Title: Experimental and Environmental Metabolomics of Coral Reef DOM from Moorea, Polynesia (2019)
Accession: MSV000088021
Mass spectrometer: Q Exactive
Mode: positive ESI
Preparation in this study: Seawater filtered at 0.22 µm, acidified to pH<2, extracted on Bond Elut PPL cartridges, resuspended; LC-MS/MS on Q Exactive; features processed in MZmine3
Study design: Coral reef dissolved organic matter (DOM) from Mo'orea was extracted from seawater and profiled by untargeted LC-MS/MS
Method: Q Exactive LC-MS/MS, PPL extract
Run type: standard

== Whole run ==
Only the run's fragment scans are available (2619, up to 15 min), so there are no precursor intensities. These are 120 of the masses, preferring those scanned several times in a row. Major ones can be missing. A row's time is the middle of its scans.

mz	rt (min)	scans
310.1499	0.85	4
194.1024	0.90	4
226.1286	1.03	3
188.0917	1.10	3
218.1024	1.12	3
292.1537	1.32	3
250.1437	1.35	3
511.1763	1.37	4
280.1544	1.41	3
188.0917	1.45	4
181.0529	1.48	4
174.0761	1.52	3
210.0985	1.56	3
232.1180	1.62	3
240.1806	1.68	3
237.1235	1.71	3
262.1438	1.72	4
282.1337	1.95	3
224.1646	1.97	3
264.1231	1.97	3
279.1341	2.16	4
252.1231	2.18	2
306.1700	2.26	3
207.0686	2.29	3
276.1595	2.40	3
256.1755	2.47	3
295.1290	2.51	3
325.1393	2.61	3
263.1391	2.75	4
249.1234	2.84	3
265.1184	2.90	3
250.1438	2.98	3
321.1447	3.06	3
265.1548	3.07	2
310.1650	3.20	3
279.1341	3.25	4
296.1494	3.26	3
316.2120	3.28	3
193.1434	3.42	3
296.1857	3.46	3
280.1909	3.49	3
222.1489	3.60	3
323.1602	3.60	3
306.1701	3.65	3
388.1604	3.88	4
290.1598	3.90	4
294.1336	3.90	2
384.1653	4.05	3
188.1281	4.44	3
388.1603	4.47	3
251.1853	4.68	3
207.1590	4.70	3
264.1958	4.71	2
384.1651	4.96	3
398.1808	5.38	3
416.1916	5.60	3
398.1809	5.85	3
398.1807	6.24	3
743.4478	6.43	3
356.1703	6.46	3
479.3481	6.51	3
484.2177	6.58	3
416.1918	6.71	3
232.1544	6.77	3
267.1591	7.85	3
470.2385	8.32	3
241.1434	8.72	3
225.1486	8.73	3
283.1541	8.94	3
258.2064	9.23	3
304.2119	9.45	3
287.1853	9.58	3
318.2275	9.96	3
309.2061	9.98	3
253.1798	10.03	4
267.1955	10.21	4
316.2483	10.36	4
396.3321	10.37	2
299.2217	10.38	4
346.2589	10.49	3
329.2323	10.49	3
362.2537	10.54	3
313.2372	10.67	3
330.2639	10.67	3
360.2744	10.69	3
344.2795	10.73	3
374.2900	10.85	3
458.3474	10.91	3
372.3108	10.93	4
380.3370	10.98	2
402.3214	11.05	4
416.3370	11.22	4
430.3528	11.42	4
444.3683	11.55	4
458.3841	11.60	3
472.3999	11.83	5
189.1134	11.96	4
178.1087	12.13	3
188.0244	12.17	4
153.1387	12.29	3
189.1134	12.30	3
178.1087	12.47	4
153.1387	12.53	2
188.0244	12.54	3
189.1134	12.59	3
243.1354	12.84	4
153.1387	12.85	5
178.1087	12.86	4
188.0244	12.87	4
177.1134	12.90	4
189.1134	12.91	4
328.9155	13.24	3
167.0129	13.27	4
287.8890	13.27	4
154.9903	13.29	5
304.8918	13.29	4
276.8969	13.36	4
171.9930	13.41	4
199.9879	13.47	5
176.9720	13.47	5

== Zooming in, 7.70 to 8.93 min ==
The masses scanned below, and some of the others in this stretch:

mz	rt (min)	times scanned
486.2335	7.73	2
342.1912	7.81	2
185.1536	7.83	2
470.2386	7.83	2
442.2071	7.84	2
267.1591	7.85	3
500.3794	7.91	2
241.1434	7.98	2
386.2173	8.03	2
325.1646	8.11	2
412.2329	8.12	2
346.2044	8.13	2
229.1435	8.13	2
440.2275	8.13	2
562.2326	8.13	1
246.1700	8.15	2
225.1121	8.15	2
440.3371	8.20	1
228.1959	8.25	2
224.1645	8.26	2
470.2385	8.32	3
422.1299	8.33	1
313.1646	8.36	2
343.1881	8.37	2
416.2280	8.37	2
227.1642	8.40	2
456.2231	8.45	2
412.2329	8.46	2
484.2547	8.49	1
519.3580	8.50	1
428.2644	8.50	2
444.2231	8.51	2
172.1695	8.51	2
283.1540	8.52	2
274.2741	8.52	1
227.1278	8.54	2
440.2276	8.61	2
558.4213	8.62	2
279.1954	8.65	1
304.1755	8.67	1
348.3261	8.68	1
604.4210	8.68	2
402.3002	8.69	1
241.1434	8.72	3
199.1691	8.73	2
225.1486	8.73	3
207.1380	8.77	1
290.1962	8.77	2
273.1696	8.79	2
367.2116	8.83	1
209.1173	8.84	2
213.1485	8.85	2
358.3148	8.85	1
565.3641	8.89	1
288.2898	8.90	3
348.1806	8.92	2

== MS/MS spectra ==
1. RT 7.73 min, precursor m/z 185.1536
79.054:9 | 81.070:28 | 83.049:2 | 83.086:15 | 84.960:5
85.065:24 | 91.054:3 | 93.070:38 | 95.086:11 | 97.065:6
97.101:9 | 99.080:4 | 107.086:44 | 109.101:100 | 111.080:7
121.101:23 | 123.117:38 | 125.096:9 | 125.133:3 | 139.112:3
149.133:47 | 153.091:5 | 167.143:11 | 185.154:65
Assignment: Assigned ions: 149.133 C11H17+, 109.101 C8H13+, 107.086 C8H11+. Ion C11H21O2+, likely [M+H]+ of C11H20O2; structure open.

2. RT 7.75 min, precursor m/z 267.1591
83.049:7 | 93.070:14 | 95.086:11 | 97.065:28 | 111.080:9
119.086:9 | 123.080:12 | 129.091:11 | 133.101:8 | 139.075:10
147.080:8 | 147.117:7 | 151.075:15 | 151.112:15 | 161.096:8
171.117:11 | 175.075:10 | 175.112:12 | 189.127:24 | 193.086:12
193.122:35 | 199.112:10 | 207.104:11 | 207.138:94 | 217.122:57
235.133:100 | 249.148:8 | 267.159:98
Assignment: Peaks explained: 235.133 C14H19O3+, 207.138 C13H19O2+. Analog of Methyl jasmonate (CCC=CCC1C(=O)CCC1CC(=O)OC); mass difference +42.0106, +C2H2O. Ion C15H23O4+, neutral C15H22O4. The formula is firmer than the structure.

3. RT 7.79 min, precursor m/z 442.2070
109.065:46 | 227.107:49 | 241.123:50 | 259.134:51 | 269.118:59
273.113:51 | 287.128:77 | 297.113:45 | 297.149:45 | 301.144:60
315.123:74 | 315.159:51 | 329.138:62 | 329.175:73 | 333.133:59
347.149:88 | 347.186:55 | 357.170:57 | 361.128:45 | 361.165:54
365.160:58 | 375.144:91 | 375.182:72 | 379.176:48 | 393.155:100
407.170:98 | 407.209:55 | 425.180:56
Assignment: Ion C21H32NO9+, likely [M+NH4]+ of C21H28O9; structure open.

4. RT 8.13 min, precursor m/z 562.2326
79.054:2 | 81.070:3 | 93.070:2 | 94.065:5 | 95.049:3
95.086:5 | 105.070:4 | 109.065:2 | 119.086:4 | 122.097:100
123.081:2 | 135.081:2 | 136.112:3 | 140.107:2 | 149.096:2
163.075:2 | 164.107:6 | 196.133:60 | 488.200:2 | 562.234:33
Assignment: Low-mass fragments fit 164.107 C10H14NO+, 122.097 C8H12N+, 94.065 C6H8N+. Candidate ion formulas, none certain: C21H40NO16+, score 0.31.

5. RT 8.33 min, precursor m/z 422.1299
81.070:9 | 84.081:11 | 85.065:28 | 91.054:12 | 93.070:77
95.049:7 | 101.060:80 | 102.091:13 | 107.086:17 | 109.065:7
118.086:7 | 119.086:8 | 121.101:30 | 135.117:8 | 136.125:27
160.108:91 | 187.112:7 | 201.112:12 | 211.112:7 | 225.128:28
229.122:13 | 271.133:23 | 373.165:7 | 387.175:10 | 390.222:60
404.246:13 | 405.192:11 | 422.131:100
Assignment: Low-mass fragments fit 160.108 C6H14N3O2+, 121.101 C9H13+, 101.060 C5H9O2+, 93.070 C7H9+, 85.065 C5H9O+.

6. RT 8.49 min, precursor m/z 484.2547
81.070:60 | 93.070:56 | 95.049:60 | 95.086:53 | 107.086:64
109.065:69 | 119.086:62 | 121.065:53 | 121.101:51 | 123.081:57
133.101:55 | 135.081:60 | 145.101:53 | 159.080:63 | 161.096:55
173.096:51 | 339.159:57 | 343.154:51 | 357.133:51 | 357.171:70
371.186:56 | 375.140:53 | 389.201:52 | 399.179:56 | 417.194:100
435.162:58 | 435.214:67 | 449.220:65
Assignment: Ion C24H38NO9+, likely [M+NH4]+ of C24H34O9; structure open.

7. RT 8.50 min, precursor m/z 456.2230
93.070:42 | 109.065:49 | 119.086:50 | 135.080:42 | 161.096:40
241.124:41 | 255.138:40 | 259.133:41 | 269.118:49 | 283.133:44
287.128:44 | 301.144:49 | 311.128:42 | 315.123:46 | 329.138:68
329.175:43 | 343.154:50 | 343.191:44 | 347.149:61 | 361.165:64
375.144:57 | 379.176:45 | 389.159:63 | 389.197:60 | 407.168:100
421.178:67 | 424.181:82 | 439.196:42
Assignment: Precursor loses NH3 to 439.196. Fragments: 389.159 C21H25O7+, 375.144 C20H23O7+, 361.165 C20H25O6+, 347.149 C19H23O6+, 329.138 C19H21O5+, 119.086 C9H11+. Ion C22H34NO9+, likely [M+NH4]+ of C22H30O9; structure open.

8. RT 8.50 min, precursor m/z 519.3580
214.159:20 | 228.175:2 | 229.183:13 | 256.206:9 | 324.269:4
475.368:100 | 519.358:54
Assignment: Precursor loses CO2 to 475.368. Ion C33H47N2O3+, likely [M+H]+ of C33H46N2O3; structure open.

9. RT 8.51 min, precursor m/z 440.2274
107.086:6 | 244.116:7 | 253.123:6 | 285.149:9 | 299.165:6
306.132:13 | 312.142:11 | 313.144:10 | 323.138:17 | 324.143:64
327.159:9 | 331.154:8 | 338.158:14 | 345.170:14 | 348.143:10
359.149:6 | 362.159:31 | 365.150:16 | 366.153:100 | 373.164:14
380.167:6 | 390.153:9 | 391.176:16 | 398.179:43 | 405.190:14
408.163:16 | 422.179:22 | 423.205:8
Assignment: Precursor loses H2O + NH3 to 405.190. Ion C22H34NO8+, likely [M+NH4]+ of C22H30O8; structure open.

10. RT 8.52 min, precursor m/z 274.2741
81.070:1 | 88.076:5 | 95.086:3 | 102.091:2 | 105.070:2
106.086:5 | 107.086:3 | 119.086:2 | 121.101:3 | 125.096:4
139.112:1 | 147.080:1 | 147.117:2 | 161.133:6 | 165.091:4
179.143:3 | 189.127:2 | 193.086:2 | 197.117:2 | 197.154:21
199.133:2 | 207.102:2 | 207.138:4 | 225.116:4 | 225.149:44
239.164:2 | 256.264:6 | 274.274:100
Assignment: Precursor loses H2O to 256.264. Peaks explained: 256.264 C16H34NO+, 125.096 C8H13O+, 121.101 C9H13+, 95.086 C7H11+. Composition C16H36NO2+; not identified further.

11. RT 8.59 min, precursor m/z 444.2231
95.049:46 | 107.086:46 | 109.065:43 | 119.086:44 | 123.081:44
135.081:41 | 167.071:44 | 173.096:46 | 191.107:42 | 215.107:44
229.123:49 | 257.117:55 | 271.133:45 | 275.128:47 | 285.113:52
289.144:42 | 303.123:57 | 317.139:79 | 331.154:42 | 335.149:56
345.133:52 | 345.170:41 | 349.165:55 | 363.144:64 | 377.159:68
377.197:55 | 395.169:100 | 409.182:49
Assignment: Ion C21H34NO9+, likely [M+NH4]+ of C21H30O9; structure open.

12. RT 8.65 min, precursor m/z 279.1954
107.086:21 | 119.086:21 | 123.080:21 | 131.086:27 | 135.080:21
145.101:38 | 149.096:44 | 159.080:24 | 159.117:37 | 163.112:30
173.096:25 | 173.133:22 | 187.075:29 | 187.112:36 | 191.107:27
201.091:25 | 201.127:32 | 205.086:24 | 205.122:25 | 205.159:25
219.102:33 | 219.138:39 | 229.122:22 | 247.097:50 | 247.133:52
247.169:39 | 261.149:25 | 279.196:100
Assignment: Precursor loses CH4O to 247.169. Fragment formulas: 247.169 C16H23O2+, 219.138 C14H19O2+, 201.127 C14H17O+, 159.117 C12H15+, 149.096 C10H13O+, 145.101 C11H13+. Composition C17H27O3+; not identified further.

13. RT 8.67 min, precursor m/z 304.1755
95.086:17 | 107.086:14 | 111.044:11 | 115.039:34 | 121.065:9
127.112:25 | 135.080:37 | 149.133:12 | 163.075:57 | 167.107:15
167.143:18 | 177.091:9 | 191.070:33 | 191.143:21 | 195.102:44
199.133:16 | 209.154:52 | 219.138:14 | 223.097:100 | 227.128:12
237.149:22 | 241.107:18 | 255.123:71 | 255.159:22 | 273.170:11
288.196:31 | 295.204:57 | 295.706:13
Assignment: Ion C14H26NO6+, likely [M+NH4]+ of C14H22O6; structure open. This scan alone may not settle the call.
Ranked candidates for C14H22O6 [M+NH4]+: 0.38 C=C(C)C(=O)OCCOCCOCCOC(=O)C(=C)C; 0.62 other

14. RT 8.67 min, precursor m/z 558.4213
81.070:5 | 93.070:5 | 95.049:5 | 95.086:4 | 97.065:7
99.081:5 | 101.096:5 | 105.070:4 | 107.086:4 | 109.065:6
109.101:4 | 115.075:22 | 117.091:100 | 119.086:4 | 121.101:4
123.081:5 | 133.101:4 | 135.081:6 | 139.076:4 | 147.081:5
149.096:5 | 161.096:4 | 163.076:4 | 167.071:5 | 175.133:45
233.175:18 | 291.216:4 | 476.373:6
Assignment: Peaks explained: 233.175 C12H25O4+, 175.133 C9H19O3+, 117.091 C6H13O2+, 115.075 C6H11O2+, 109.065 C7H9O+, 97.065 C6H9O+. Tentatively PPG (9), CC(O)COC(C)COC(C)COC(C)COC(C)COC(C)COC(C)COC(C)COC(C)CO (C27H56O10, [M+NH4]+).
Ranked candidates for C27H56O10 [M+NH4]+: 0.62 PPG (9), CC(O)COC(C)COC(C)COC(C)COC(C)COC(C)COC(C)COC(C)COC(C)CO; 0.38 other

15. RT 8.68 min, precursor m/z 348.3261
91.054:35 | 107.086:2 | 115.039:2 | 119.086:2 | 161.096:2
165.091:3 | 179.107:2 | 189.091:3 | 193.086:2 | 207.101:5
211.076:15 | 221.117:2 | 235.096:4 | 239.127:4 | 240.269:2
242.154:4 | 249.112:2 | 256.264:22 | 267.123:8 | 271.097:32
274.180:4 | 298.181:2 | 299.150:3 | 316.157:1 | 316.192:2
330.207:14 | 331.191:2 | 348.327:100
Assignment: Ion C23H42NO+, likely [M]+ of C23H42NO; structure open.

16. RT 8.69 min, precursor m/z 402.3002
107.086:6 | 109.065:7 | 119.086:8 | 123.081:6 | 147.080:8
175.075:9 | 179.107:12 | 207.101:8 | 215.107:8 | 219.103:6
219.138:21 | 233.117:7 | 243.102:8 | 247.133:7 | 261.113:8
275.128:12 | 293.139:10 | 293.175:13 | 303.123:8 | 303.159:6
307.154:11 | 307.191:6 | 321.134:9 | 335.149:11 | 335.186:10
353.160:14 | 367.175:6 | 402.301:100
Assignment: Assigned ions: 219.138 C14H19O2+, 179.107 C11H15O2+, 175.075 C11H11O2+. Ion formula probably C25H40NO3+.

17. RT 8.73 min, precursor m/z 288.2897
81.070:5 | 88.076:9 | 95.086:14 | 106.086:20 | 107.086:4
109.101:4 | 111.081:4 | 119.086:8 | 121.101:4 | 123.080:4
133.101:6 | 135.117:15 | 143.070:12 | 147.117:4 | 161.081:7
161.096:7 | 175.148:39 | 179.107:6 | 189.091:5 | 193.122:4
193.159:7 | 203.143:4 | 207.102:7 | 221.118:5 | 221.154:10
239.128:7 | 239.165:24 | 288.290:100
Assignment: Assigned product ions: 135.117 C10H15+, 95.086 C7H11+, 81.070 C6H9+. Composition C17H38NO2+; not identified further.

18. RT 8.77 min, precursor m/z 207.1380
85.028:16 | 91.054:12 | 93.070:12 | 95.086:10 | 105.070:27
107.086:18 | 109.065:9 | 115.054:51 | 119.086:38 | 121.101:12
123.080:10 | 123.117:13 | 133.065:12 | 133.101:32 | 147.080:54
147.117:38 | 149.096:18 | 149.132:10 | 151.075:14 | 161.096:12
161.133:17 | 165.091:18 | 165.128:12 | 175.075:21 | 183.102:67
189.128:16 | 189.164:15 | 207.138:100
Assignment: Precursor loses H2O to 189.128, C3H6 to 165.091, CH2O2 to 161.133, C2H4O2 to 147.117. Composition C13H19O2+; not identified further.

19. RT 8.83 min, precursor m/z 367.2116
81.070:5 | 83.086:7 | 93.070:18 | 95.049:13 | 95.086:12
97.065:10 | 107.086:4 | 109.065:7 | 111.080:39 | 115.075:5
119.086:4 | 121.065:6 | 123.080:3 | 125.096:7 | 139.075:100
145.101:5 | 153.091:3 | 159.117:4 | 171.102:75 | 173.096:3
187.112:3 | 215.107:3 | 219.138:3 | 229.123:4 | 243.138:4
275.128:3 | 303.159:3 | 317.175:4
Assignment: Ion C20H31O6+, likely [M+H]+ of C20H30O6; structure open.

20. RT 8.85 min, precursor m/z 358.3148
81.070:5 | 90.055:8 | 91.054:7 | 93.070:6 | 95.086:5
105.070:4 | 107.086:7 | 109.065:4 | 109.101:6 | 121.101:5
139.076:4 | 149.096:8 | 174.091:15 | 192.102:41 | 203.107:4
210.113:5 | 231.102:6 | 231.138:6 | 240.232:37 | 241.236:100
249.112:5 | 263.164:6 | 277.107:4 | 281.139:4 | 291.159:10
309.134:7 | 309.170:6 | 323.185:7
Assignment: Low-mass fragments fit 149.096 C10H13O+, 109.101 C8H13+, 107.086 C8H11+, 91.054 C7H7+, 90.055 C3H8NO2+.

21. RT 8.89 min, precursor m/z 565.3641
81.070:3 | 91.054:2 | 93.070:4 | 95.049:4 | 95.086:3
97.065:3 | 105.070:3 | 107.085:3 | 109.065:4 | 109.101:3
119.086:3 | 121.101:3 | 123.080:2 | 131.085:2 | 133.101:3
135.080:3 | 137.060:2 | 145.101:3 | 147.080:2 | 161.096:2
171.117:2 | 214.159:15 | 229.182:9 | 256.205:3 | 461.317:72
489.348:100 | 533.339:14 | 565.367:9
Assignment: Precursor loses CH4O to 533.339. Candidate ion formulas, none certain: C34H49N2O5+, score 0.42.

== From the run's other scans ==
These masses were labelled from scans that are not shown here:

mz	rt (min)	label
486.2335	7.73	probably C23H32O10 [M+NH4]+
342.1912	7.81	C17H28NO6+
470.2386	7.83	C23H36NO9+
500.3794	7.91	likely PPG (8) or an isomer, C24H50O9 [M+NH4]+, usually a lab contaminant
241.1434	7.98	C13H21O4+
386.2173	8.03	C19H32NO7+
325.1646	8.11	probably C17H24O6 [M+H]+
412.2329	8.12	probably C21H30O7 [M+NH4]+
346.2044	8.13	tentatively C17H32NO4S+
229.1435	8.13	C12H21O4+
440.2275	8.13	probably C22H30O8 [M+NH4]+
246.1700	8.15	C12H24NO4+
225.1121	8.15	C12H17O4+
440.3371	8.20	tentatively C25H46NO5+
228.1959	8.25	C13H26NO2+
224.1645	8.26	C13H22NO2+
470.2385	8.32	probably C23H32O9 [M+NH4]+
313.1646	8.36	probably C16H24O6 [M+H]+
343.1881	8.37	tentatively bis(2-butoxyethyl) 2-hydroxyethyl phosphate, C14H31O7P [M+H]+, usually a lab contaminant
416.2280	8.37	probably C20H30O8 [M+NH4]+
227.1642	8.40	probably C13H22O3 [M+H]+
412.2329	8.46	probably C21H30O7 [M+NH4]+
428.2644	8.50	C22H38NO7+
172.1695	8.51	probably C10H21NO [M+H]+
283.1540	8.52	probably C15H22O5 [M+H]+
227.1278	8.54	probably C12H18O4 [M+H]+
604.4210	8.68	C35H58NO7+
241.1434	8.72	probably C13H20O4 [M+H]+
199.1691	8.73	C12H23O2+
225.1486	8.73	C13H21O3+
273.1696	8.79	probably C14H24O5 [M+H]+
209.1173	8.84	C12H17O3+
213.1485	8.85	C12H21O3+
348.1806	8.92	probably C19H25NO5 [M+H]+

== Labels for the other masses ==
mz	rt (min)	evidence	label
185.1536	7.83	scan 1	probably C11H20O2 [M+H]+
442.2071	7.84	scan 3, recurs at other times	probably C21H28O9 [M+NH4]+ (perhaps background, or a peak's tail)
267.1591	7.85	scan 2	C15H23O4+
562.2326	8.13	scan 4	unknown
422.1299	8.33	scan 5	unknown
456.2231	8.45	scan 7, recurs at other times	probably C22H30O9 [M+NH4]+ (perhaps background, or a peak's tail)
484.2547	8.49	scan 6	probably C24H34O9 [M+NH4]+
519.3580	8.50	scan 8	probably C33H46N2O3 [M+H]+
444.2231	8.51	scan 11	probably C21H30O9 [M+NH4]+
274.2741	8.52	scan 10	probably C16H36NO2+
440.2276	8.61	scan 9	probably C22H30O8 [M+NH4]+
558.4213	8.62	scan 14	tentatively PPG (9), C27H56O10 [M+NH4]+, usually a lab contaminant
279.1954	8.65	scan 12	C17H27O3+
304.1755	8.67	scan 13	probably C14H22O6 [M+NH4]+
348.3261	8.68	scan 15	probably C23H42NO [M]+
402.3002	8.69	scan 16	tentatively C25H40NO3+
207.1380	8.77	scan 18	C13H19O2+
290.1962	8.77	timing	probably [M+NH4]+ of the molecule that gives 273.1696 (C14H24O5)
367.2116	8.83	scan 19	probably C20H30O6 [M+H]+
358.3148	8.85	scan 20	unknown
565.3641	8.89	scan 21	unknown
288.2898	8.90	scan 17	probably C17H38NO2+

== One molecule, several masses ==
- At 8.79 min, 2 masses probably come from one molecule, C14H24O5: 273.1696 [M+H]+ and 290.1962 [M+NH4]+.